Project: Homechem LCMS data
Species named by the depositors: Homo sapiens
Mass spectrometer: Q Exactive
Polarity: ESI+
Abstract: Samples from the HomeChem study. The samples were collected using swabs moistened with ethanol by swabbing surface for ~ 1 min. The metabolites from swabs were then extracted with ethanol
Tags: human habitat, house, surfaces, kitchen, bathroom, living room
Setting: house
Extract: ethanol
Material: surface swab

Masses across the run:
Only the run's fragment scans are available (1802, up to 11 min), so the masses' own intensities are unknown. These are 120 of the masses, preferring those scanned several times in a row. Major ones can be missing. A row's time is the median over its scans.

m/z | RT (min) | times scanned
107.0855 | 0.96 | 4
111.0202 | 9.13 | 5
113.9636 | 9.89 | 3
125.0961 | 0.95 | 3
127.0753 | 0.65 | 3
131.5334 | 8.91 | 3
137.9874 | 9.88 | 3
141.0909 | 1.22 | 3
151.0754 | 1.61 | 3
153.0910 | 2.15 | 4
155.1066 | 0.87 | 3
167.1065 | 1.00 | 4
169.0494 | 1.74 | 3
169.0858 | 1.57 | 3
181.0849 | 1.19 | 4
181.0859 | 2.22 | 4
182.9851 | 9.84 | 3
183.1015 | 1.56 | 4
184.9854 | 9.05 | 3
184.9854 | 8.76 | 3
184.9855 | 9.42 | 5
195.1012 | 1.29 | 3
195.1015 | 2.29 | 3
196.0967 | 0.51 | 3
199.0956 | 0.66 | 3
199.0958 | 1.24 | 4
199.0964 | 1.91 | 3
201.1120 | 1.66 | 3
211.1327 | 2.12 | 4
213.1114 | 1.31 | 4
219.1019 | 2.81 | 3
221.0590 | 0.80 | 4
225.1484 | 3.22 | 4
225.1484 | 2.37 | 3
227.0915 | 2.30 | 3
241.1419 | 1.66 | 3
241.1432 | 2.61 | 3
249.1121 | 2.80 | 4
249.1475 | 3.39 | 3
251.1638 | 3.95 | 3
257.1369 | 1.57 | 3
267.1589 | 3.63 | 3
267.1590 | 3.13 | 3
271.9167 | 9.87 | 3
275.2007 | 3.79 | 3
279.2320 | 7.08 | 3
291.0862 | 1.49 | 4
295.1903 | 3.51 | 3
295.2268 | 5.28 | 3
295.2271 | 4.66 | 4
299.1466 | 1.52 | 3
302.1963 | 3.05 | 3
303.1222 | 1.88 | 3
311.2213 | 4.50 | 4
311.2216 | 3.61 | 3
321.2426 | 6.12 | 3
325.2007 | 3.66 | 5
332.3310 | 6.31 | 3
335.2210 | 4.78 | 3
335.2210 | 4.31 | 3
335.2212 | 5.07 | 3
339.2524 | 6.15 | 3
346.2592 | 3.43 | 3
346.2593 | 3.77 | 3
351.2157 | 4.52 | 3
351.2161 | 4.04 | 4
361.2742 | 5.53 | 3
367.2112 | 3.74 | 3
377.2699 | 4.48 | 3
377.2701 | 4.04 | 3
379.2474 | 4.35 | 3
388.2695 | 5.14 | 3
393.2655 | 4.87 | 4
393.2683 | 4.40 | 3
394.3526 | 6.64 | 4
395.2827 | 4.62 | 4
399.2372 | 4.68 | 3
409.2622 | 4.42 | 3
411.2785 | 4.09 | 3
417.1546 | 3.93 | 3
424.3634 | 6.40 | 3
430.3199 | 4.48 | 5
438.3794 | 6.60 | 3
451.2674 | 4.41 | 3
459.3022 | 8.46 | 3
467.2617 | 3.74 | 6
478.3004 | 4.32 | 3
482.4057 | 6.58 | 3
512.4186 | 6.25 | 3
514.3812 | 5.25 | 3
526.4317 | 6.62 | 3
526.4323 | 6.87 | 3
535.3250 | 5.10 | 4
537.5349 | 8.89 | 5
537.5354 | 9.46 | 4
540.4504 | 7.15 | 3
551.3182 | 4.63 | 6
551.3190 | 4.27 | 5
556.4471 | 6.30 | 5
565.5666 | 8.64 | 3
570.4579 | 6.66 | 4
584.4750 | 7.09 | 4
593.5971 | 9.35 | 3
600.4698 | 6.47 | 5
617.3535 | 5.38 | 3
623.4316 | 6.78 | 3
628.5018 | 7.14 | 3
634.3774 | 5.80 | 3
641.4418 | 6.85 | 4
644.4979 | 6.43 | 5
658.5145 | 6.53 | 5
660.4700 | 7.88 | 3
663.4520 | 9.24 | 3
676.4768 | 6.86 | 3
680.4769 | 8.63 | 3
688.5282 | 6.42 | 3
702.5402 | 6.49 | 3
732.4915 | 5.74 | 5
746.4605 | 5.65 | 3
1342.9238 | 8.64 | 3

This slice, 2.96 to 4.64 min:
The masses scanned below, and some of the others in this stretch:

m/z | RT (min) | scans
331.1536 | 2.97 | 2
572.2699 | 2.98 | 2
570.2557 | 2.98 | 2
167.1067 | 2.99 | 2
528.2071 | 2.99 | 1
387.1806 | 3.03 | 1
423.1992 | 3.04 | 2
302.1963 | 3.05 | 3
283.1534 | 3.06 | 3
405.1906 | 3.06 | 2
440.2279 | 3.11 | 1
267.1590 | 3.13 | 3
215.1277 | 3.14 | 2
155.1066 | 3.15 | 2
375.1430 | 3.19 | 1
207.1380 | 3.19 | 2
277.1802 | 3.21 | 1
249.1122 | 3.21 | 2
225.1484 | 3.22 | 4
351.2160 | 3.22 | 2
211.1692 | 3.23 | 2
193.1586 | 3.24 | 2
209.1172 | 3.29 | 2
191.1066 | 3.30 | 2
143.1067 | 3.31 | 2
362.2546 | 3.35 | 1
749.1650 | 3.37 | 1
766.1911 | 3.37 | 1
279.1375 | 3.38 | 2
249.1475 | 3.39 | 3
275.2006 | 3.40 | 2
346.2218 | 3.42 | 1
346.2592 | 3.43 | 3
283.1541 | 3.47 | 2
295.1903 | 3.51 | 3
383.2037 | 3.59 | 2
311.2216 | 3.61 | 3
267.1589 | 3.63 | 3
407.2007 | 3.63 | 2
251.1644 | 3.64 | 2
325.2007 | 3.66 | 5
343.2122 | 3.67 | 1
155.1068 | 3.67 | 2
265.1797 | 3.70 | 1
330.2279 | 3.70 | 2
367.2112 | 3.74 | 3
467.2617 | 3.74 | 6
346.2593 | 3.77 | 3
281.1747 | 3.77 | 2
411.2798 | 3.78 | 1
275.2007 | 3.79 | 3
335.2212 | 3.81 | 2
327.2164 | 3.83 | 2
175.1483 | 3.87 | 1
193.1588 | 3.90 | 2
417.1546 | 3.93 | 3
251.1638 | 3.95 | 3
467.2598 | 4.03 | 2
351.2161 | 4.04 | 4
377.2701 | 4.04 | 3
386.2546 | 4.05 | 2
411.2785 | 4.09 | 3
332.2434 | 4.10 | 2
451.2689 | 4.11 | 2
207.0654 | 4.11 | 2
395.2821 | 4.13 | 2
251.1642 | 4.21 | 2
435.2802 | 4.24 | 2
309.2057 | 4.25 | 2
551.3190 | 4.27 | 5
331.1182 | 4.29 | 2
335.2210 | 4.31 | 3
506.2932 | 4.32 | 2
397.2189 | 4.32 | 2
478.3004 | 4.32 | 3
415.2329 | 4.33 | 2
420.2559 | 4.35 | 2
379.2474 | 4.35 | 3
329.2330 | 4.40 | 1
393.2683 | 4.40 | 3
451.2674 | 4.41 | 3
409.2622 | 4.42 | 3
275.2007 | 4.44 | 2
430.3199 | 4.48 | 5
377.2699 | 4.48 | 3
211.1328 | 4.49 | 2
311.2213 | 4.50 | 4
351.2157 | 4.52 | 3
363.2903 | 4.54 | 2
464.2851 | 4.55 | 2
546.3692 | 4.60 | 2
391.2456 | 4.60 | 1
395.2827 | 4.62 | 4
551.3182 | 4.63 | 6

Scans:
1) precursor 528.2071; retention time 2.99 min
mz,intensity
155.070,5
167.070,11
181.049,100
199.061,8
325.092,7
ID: C24H34NO12+; most likely C24H30O12 as [M+NH4]+. No structure assigned.
Fragment ions:
- 155.070 = C8H11O3+
- 167.070 = C9H11O3+
- 181.049 = C9H9O4+
- 199.061 = C9H11O5+
- 325.092 = C15H17O8+

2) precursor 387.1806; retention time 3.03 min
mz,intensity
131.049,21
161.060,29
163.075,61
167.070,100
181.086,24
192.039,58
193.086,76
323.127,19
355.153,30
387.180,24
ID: Ion formula C22H27O6+; adduct and structure open.
Fragment ions:
- 131.049 = C9H7O+
- 161.060 = C10H9O2+
- 163.075 = C10H11O2+
- 167.070 = C9H11O3+
- 181.086 = C10H13O3+
- 193.086 = C11H13O3+
- 323.127 = C20H19O4+
- 355.153 = C21H23O5+ (CH4O lost)
- 387.180 = C22H27O6+ precursor
Chance of each structure for C22H28O7 [M+H-H2O]+:
- COCC=Cc1ccc(OC(CO)Cc2cc(OC)c(O)c(OC)c2)c(OC)c1 (in silico) 0.12
- COCC=Cc1ccc(OC(COC)C(O)c2ccc(O)c(OC)c2)c(OC)c1 0.08
- something else 0.80

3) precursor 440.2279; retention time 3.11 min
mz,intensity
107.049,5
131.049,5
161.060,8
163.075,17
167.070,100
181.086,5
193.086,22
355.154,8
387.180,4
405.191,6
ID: [M+NH4]+ of C22H30O8; best candidate, uncertain: 5,5'-Dimethoxysecoisolariciresinol, COc1cc(CC(CO)C(CO)Cc2cc(OC)c(O)c(OC)c2)cc(OC)c1O.
Fragment ions:
- 107.049 = C7H7O+
- 131.049 = C9H7O+
- 161.060 = C10H9O2+
- 163.075 = C10H11O2+
- 167.070 = C9H11O3+
- 181.086 = C10H13O3+
- 193.086 = C11H13O3+
- 355.154 = C21H23O5+
- 387.180 = C22H27O6+ (2 H2O + NH3 lost)
- 405.191 = C22H29O7+ (H2O + NH3 lost)
Chance of each structure for C22H30O8 [M+NH4]+:
- 5,5'-Dimethoxysecoisolariciresinol, COc1cc(CC(CO)C(CO)Cc2cc(OC)c(O)c(OC)c2)cc(OC)c1O 0.54
- something else 0.46

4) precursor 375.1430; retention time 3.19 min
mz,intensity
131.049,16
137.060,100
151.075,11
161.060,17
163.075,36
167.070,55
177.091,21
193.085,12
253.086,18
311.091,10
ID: Ion formula C20H23O7+; adduct and structure open.
Fragment ions:
- 131.049 = C9H7O+
- 137.060 = C8H9O2+
- 151.075 = C9H11O2+
- 161.060 = C10H9O2+
- 163.075 = C10H11O2+
- 167.070 = C9H11O3+
- 177.091 = C11H13O2+
- 193.085 = C11H13O3+
- 253.086 = C16H13O3+
- 311.091 = C18H15O5+

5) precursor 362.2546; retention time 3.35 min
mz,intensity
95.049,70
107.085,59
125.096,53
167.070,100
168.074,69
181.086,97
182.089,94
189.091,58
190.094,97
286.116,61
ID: Best ion formula, uncertain: C18H36NO6+. A better scan would help confirm this.
Fragment ions:
- 95.049 = C6H7O+
- 107.085 = C8H11+
- 167.070 = C9H11O3+
- 181.086 = C10H13O3+
- 189.091 = C12H13O2+

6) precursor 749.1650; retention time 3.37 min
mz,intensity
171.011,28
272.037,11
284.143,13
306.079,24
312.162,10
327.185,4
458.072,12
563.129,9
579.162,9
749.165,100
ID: Neutral formula C37H36N2O9S3 ([M+H]+); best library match Acid Blue 9, SMILES CCN(Cc1cccc(S(=O)(=O)O)c1)c1ccc(C(=C2C=CC(=[N+](CC)Cc3cccc(S(=O)(=O)O)c3)C=C2)c2ccccc2S(=O)(=O)[O-])cc1.
Fragment ions:
- 171.011 = C7H7O3S+ (*Cc1cccc(S(=O)(=O)O)c1)
- 272.037 = C14H10NO3S+
- 284.143 = C21H18N+
- 306.079 = C15H16NO4S+
- 312.162 = C16H26NO3S+
- 458.072 = C22H20NO6S2+
- 579.162 = C30H31N2O6S2+
- 749.165 = C37H37N2O9S3+ precursor

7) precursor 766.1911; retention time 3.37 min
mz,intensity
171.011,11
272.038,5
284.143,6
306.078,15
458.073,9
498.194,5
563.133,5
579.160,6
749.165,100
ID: Appears at about the same time as scan 6, and together they fit one molecule, C37H36N2O9S3, as [M+H]+ there and [M+NH4]+ here. [M+NH4]+ of C37H36N2O9S3; best candidate, uncertain: Acid Blue 9, CCN(Cc1cccc(S(=O)(=O)O)c1)c1ccc(C(=C2C=CC(=[N+](CC)Cc3cccc(S(=O)(=O)[O-])c3)C=C2)c2ccccc2S(=O)(=O)O)cc1.
Fragment ions:
- 171.011 = C7H7O3S+
- 749.165 = C37H37N2O9S3+ (NH3 lost)
Chance of each structure for C37H36N2O9S3 [M+NH4]+:
- Acid Blue 9, CCN(Cc1cccc(S(=O)(=O)O)c1)c1ccc(C(=C2C=CC(=[N+](CC)Cc3cccc(S(=O)(=O)[O-])c3)C=C2)c2ccccc2S(=O)(=O)O)cc1 0.59
- CCN(Cc1ccccc1S(=O)(=O)O)c1ccc(C(=C2C=CC(=[N+](CC)Cc3ccccc3S(=O)(=O)O)C=C2)c2ccccc2S(=O)(=O)[O-])cc1 0.07
- C.I. Acid Green 5, CCN(Cc1cccc(S(=O)(=O)O)c1)c1ccc(C(=C2C=CC(=[N+](CC)Cc3cccc(S(=O)(=O)[O-])c3)C=C2)c2ccc(S(=O)(=O)O)cc2)cc1 0.04
- CCN(Cc1ccc(S(=O)(=O)O)cc1)c1ccc(C(=C2C=CC(=[N+](CC)Cc3ccc(S(=O)(=O)O)cc3)C=C2)c2ccccc2S(=O)(=O)[O-])cc1 0.03
- something else 0.27

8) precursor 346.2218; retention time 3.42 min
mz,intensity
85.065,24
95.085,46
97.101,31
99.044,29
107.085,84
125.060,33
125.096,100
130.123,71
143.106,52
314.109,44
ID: Best ion formula, uncertain: C17H32NO6+. A better scan would help confirm this.
Fragment ions:
- 85.065 = C5H9O+
- 95.085 = C7H11+
- 97.101 = C7H13+
- 99.044 = C5H7O2+
- 107.085 = C8H11+
- 125.060 = C7H9O2+
- 143.106 = C8H15O2+

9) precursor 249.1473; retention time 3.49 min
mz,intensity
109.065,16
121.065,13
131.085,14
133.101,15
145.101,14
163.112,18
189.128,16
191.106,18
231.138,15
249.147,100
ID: Ion formula C15H21O3+; adduct and structure open. A better scan would help confirm this.
Fragment ions:
- 109.065 = C7H9O+
- 121.065 = C8H9O+
- 131.085 = C10H11+
- 133.101 = C10H13+
- 145.101 = C11H13+
- 163.112 = C11H15O+ (C4H6O2 lost)
- 189.128 = C13H17O+ (C2H4O2 lost)
- 191.106 = C12H15O2+ (C3H6O lost)
- 231.138 = C15H19O2+ (H2O lost)
- 249.147 = C15H21O3+ precursor

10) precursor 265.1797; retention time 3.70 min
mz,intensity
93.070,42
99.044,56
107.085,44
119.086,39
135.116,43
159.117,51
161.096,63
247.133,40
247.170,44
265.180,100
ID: Ion formula C16H25O3+; adduct and structure open.
Fragment ions:
- 93.070 = C7H9+
- 99.044 = C5H7O2+
- 107.085 = C8H11+
- 119.086 = C9H11+
- 135.116 = C10H15+
- 159.117 = C12H15+
- 161.096 = C11H13O+
- 247.170 = C16H23O2+ (H2O lost)
- 265.180 = C16H25O3+ precursor

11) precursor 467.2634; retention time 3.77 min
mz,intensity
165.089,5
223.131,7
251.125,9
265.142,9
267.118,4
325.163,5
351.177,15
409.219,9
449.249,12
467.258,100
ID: Tentative formulas, best first: C23H40NaO8+ 0.29. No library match.

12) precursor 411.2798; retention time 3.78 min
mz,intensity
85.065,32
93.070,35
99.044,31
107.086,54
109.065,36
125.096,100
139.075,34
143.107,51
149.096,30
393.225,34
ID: Small ions: 149.096 C10H13O+, 143.107 C8H15O2+, 109.065 C7H9O+, 107.086 C8H11+, 99.044 C5H7O2+, 93.070 C7H9+, 85.065 C5H9O+. No formula scored well. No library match.

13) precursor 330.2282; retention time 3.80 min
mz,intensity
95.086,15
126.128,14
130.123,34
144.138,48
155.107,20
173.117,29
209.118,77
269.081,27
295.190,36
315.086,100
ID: Best ion formula, uncertain: C17H32NO5+. A better scan would help confirm this.
Fragment ions:
- 95.086 = C7H11+
- 155.107 = C9H15O2+
- 173.117 = C9H17O3+
- 295.190 = C17H27O4+ (H2O + NH3 lost)

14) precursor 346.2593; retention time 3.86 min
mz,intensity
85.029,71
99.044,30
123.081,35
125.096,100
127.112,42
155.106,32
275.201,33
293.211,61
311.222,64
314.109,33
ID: C18H36NO5+; most likely C18H32O5 as [M+NH4]+. No structure assigned.
Fragment ions:
- 85.029 = C4H5O2+
- 99.044 = C5H7O2+
- 127.112 = C8H15O+
- 155.106 = C9H15O2+
- 275.201 = C18H27O2+
- 293.211 = C18H29O3+ (2 H2O + NH3 lost)
- 311.222 = C18H31O4+ (H2O + NH3 lost)

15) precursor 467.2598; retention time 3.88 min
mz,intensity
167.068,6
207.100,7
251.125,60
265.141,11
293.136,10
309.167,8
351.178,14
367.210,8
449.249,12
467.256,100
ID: Losses from the precursor: H2O to 449.249. Tentative formulas, best first: C23H40NaO8+ 0.30. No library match.

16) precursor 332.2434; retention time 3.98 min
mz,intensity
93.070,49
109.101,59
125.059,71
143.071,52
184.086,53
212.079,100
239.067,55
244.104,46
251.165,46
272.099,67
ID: Best ion formula, uncertain: C17H34NO5+. A better scan would help confirm this.

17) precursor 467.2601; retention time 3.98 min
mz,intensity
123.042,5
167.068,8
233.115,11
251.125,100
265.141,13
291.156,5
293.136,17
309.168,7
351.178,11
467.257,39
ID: Best ion formula, uncertain: C23H40NaO8+. A better scan would help confirm this.
Fragment ions:
- 123.042 = C5H8NaO2+
- 167.068 = C7H12NaO3+
- 233.115 = C12H18NaO3+
- 251.125 = C12H20NaO4+
- 265.141 = C13H22NaO4+
- 291.156 = C15H24NaO4+
- 293.136 = C14H22NaO5+
- 309.168 = C15H26NaO5+
- 351.178 = C17H28NaO6+
- 467.257 = C23H40NaO8+ precursor

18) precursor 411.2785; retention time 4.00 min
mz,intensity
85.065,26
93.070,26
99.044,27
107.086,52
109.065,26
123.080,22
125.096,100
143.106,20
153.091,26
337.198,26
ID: Small ions: 143.106 C8H15O2+, 109.065 C7H9O+, 107.086 C8H11+, 99.044 C5H7O2+, 93.070 C7H9+, 85.065 C5H9O+. No formula scored well. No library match.

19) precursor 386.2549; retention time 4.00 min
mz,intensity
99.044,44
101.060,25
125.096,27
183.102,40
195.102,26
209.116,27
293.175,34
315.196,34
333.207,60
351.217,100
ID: Best ion formula, uncertain: C20H36NO6+.
Fragment ions:
- 99.044 = C5H7O2+
- 101.060 = C5H9O2+
- 183.102 = C10H15O3+
- 195.102 = C11H15O3+
- 209.116 = C12H17O3+
- 293.175 = C17H25O4+
- 315.196 = C20H27O3+
- 333.207 = C20H29O4+ (2 H2O + NH3 lost)
- 351.217 = C20H31O5+ (H2O + NH3 lost)

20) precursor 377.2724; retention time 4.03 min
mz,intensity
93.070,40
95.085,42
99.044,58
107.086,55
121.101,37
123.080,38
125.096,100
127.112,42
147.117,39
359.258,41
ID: Tentative formulas, best first: C20H41O4S+ 0.87. If right, neutral C20H40O4S, [M+H]+. If C20H41O4S+: assigned product ions: 147.117 C11H15+, 127.112 C8H15O+, 107.086 C8H11+, 99.044 C5H7O2+, 95.085 C7H11+, 93.070 C7H9+. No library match.

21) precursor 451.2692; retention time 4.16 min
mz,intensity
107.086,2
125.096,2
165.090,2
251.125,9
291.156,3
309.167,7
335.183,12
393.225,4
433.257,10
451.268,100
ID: Small ions: 107.086 C8H11+. No formula scored well. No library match.

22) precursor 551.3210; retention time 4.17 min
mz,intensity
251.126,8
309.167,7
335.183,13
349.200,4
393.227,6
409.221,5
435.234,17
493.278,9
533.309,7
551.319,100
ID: Best ion formula, uncertain: C28H48NaO9+.
Fragment ions:
- 251.126 = C12H20NaO4+
- 309.167 = C15H26NaO5+
- 335.183 = C17H28NaO5+
- 393.227 = C22H33O6+
- 435.234 = C22H36NaO7+
- 533.309 = C28H46NaO8+ (H2O lost)
- 551.319 = C28H48NaO9+ precursor

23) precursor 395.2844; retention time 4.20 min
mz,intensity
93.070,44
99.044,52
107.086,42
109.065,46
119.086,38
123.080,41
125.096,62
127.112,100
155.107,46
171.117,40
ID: Small ions: 171.117 C13H15+, 155.107 C9H15O2+, 127.112 C8H15O+, 119.086 C9H11+, 109.065 C7H9O+, 107.086 C8H11+, 99.044 C5H7O2+, 93.070 C7H9+. No formula scored well. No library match.

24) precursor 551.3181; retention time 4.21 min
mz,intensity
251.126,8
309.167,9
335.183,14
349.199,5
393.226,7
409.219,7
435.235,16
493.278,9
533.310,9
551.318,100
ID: Best ion formula, uncertain: C28H48NaO9+.
Fragment ions:
- 251.126 = C12H20NaO4+
- 309.167 = C15H26NaO5+
- 335.183 = C17H28NaO5+
- 349.199 = C18H30NaO5+
- 409.219 = C20H34NaO7+
- 435.235 = C22H36NaO7+
- 533.310 = C28H46NaO8+ (H2O lost)
- 551.318 = C28H48NaO9+ precursor

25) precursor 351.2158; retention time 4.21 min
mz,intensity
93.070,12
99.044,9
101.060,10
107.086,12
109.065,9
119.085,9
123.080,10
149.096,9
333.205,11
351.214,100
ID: C20H31O5+; most likely C20H30O5 as [M+H]+. No structure assigned. A better scan would help confirm this.
Fragment ions:
- 93.070 = C7H9+
- 99.044 = C5H7O2+
- 101.060 = C5H9O2+
- 107.086 = C8H11+
- 109.065 = C7H9O+
- 119.085 = C9H11+
- 149.096 = C10H13O+
- 333.205 = C20H29O4+ (H2O lost)
- 351.214 = C20H31O5+ precursor

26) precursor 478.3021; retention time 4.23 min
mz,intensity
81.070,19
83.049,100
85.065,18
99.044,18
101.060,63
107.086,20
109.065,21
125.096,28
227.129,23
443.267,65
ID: Best ion formula, uncertain: C23H44NO9+.
Fragment ions:
- 81.070 = C6H9+
- 83.049 = C5H7O+
- 85.065 = C5H9O+
- 99.044 = C5H7O2+
- 101.060 = C5H9O2+
- 107.086 = C8H11+
- 109.065 = C7H9O+

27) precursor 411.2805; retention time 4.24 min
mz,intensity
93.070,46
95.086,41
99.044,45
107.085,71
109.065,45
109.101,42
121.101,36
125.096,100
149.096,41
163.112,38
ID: Small ions: 163.112 C11H15O+, 149.096 C10H13O+, 109.101 C8H13+, 109.065 C7H9O+, 107.085 C8H11+, 99.044 C5H7O2+, 95.086 C7H11+, 93.070 C7H9+. No formula scored well. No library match.

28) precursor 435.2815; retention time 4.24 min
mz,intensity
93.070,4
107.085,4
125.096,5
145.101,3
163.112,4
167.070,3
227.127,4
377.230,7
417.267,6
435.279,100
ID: Small ions: 163.112 C11H15O+, 145.101 C11H13+, 107.085 C8H11+, 93.070 C7H9+. No formula scored well. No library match.

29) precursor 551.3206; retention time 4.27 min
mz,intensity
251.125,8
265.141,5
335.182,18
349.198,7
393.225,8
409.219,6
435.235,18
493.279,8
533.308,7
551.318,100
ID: Best ion formula, uncertain: C28H48NaO9+.
Fragment ions:
- 251.125 = C12H20NaO4+
- 265.141 = C13H22NaO4+
- 335.182 = C17H28NaO5+
- 349.198 = C18H30NaO5+
- 409.219 = C20H34NaO7+
- 435.235 = C22H36NaO7+
- 533.308 = C28H46NaO8+ (H2O lost)
- 551.318 = C28H48NaO9+ precursor

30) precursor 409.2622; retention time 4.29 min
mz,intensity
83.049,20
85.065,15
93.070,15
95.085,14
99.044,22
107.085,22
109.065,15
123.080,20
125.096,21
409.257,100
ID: Best ion formula, uncertain: C19H38NO8+. What was isolated is the M+1 isotope of that ion.

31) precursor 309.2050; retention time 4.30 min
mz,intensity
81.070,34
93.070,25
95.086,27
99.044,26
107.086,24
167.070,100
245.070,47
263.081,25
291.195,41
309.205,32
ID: Ion formula C18H29O4+; adduct and structure open. A better scan would help confirm this.
Fragment ions:
- 81.070 = C6H9+
- 93.070 = C7H9+
- 95.086 = C7H11+
- 99.044 = C5H7O2+
- 107.086 = C8H11+
- 167.070 = C9H11O3+
- 291.195 = C18H27O3+ (H2O lost)
- 309.205 = C18H29O4+ precursor

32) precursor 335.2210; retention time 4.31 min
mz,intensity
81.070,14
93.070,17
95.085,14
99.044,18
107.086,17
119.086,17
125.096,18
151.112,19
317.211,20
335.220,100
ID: Ion formula C20H31O4+; adduct and structure open. A better scan would help confirm this.
Fragment ions:
- 81.070 = C6H9+
- 93.070 = C7H9+
- 95.085 = C7H11+
- 99.044 = C5H7O2+
- 107.086 = C8H11+
- 119.086 = C9H11+
- 151.112 = C10H15O+
- 317.211 = C20H29O3+ (H2O lost)
- 335.220 = C20H31O4+ precursor

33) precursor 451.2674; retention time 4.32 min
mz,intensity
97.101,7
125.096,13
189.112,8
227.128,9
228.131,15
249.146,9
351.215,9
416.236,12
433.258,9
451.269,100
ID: Losses from the precursor: H2O to 433.258. Small ions: 97.101 C7H13+. No formula scored well. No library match.

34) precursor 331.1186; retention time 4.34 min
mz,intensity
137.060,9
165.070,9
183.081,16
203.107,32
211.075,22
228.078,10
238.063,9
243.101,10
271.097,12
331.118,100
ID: C18H19O6+; most likely C18H18O6 as [M+H]+. No structure assigned.
Fragment ions:
- 137.060 = C8H9O2+
- 165.070 = C13H9+
- 183.081 = C13H11O+
- 203.107 = C13H15O2+
- 211.075 = C14H11O2+
- 228.078 = C14H12O3+•
- 238.063 = C15H10O3+•
- 243.101 = C15H15O3+ (C3H4O3 lost)
- 271.097 = C16H15O4+ (C2H4O2 lost)
- 331.118 = C18H19O6+ precursor

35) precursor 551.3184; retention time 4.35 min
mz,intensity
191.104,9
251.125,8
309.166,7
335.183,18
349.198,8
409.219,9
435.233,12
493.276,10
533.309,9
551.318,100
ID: Best ion formula, uncertain: C28H48NaO9+.
Fragment ions:
- 191.104 = C10H16NaO2+
- 251.125 = C12H20NaO4+
- 309.166 = C15H26NaO5+
- 335.183 = C17H28NaO5+
- 349.198 = C18H30NaO5+
- 409.219 = C20H34NaO7+
- 493.276 = C25H42NaO8+ (C3H6O lost)
- 533.309 = C28H46NaO8+ (H2O lost)
- 551.318 = C28H48NaO9+ precursor

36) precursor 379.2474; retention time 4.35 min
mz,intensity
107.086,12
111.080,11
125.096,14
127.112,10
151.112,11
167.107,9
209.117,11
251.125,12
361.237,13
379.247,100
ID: C22H35O5+; most likely C22H34O5 as [M+H]+. No structure assigned.
Fragment ions:
- 107.086 = C8H11+
- 111.080 = C7H11O+
- 127.112 = C8H15O+
- 151.112 = C10H15O+
- 167.107 = C10H15O2+
- 209.117 = C12H17O3+
- 361.237 = C22H33O4+ (H2O lost)
- 379.247 = C22H35O5+ precursor

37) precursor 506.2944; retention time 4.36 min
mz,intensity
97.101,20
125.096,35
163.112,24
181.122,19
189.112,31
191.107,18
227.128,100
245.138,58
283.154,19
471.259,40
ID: Best ion formula, uncertain: C24H44NO10+.
Fragment ions:
- 97.101 = C7H13+
- 163.112 = C11H15O+
- 181.122 = C11H17O2+
- 189.112 = C9H17O4+
- 191.107 = C12H15O2+
- 227.128 = C12H19O4+
- 245.138 = C12H21O5+
- 283.154 = C15H23O5+
- 471.259 = C24H39O9+ (H2O + NH3 lost)

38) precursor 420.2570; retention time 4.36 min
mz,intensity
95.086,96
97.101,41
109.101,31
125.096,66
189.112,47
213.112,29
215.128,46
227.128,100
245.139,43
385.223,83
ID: Best ion formula, uncertain: C20H38NO8+.
Fragment ions:
- 95.086 = C7H11+
- 97.101 = C7H13+
- 109.101 = C8H13+
- 189.112 = C9H17O4+
- 213.112 = C11H17O4+
- 215.128 = C11H19O4+
- 227.128 = C12H19O4+
- 245.139 = C12H21O5+
- 385.223 = C20H33O7+ (H2O + NH3 lost)

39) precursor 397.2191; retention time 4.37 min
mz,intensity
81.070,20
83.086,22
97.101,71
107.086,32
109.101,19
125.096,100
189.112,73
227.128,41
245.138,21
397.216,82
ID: Small ions: 109.101 C8H13+, 107.086 C8H11+, 97.101 C7H13+, 83.086 C6H11+, 81.070 C6H9+. Tentative formulas, best first: C19H34NaO7+ 0.41. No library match.

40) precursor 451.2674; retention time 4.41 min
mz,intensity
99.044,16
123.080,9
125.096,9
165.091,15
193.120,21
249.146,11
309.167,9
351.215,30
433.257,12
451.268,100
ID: Losses from the precursor: H2O to 433.257. Small ions: 99.044 C5H7O2+. Tentative formulas, best first: C23H40NaO7+ 0.44. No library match.

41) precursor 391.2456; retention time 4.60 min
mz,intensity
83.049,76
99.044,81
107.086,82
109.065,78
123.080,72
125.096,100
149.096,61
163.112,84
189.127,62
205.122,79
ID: Small ions: 163.112 C11H15O+, 149.096 C10H13O+, 109.065 C7H9O+, 107.086 C8H11+, 99.044 C5H7O2+, 83.049 C5H7O+. Tentative formulas, best first: C21H36NaO5+ 0.09. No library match.

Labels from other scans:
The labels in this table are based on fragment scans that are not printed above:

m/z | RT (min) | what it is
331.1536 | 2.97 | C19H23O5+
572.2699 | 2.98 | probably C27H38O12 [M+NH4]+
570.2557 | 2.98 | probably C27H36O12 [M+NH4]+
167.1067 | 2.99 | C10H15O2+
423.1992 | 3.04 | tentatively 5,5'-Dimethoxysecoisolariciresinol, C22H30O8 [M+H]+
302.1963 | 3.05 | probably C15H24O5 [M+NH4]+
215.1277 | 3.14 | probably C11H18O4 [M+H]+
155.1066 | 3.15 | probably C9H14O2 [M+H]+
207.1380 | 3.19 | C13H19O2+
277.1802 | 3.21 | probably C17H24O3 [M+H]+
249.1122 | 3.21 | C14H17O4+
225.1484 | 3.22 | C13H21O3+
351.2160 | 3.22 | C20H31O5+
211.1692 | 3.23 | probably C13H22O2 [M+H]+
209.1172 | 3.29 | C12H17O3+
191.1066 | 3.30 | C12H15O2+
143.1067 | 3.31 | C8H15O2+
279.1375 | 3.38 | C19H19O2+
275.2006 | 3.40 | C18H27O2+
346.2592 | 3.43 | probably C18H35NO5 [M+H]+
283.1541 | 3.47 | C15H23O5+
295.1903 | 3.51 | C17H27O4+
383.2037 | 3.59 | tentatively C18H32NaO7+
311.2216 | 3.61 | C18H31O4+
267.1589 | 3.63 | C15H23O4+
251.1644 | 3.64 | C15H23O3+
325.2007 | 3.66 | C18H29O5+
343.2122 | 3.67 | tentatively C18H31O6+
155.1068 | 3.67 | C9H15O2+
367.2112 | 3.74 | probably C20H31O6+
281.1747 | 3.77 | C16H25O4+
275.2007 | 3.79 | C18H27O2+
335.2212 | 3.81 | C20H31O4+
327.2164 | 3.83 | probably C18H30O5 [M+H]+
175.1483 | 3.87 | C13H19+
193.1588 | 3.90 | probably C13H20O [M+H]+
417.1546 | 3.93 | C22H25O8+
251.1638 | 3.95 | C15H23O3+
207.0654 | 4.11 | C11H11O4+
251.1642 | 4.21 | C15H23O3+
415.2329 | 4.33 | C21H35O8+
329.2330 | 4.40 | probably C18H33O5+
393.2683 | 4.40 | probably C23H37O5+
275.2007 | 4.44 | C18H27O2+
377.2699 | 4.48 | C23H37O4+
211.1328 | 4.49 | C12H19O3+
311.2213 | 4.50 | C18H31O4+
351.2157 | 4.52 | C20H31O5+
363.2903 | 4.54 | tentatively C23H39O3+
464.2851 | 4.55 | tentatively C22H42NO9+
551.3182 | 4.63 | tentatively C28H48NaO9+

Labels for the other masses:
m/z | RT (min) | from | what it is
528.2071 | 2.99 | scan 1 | probably C24H30O12 [M+NH4]+
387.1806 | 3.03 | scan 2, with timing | probably [M+H-2H2O]+ of the molecule that gives 440.2279 (tentatively 5,5'-Dimethoxysecoisolariciresinol)
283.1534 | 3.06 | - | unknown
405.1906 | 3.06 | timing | probably [M+H-H2O]+ of the molecule that gives 440.2279 (tentatively 5,5'-Dimethoxysecoisolariciresinol)
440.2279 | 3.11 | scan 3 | tentatively 5,5'-Dimethoxysecoisolariciresinol, C22H30O8 [M+NH4]+
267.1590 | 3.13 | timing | probably [M+H-H2O]+ of the molecule that gives 302.1963 (C15H24O5)
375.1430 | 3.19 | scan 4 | C20H23O7+
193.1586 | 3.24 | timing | probably [M+H-H2O]+ of the molecule that gives 211.1692 (C13H22O2)
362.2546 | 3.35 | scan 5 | tentatively C18H36NO6+
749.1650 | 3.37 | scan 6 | putatively Acid Blue 9, C37H36N2O9S3 [M+H]+, usually a lab contaminant
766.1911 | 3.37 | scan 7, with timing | probably [M+NH4]+ of the molecule that gives 749.1650 (putatively Acid Blue 9), usually a lab contaminant
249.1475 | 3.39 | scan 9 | probably C15H21O3+
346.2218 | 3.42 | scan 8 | tentatively C17H32NO6+
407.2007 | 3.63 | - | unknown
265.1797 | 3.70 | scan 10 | C16H25O3+
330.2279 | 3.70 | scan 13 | tentatively C17H32NO5+
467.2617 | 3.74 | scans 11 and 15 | unknown
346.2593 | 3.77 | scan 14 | probably C18H32O5 [M+NH4]+
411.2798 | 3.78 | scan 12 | unknown
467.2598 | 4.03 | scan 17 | tentatively C23H40NaO8+
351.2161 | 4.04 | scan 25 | probably C20H30O5 [M+H]+
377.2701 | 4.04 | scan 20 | unknown
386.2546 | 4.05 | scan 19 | tentatively C20H36NO6+
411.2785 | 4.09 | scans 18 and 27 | unknown
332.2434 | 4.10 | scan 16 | tentatively C17H34NO5+
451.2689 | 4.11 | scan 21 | unknown
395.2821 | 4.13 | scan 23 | unknown
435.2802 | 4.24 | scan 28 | unknown
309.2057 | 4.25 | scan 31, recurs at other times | probably C18H29O4+ (perhaps background, or a peak's tail)
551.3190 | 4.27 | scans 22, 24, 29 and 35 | tentatively C28H48NaO9+
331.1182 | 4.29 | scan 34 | probably C18H18O6 [M+H]+
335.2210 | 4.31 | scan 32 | probably C20H31O4+
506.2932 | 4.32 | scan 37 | tentatively C24H44NO10+
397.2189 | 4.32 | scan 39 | unknown
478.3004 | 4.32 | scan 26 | tentatively C23H44NO9+
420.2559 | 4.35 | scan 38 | tentatively C20H38NO8+
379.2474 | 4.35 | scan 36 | probably C22H34O5 [M+H]+
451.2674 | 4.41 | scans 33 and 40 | unknown
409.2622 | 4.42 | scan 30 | perhaps an isotope peak of C19H38NO8+
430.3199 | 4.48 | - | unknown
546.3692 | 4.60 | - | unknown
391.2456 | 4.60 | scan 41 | unknown
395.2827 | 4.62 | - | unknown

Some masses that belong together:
- At 3.05 min, 2 masses probably come from one molecule, C15H24O5: 302.1963 [M+NH4]+ and 267.1590 [M+H-H2O]+.
- At 3.11 min, 3 masses probably come from one molecule, tentatively 5,5'-Dimethoxysecoisolariciresinol (C22H30O8): 440.2279 [M+NH4]+, 405.1906 [M+H-H2O]+ and 387.1806 [M+H-2H2O]+.
- At 3.23 min, 2 masses probably come from one molecule, C13H22O2: 211.1692 [M+H]+ and 193.1586 [M+H-H2O]+.
- At 3.37 min, 2 masses probably come from one molecule, putatively Acid Blue 9 (C37H36N2O9S3), usually a lab contaminant: 749.1650 [M+H]+ and 766.1911 [M+NH4]+.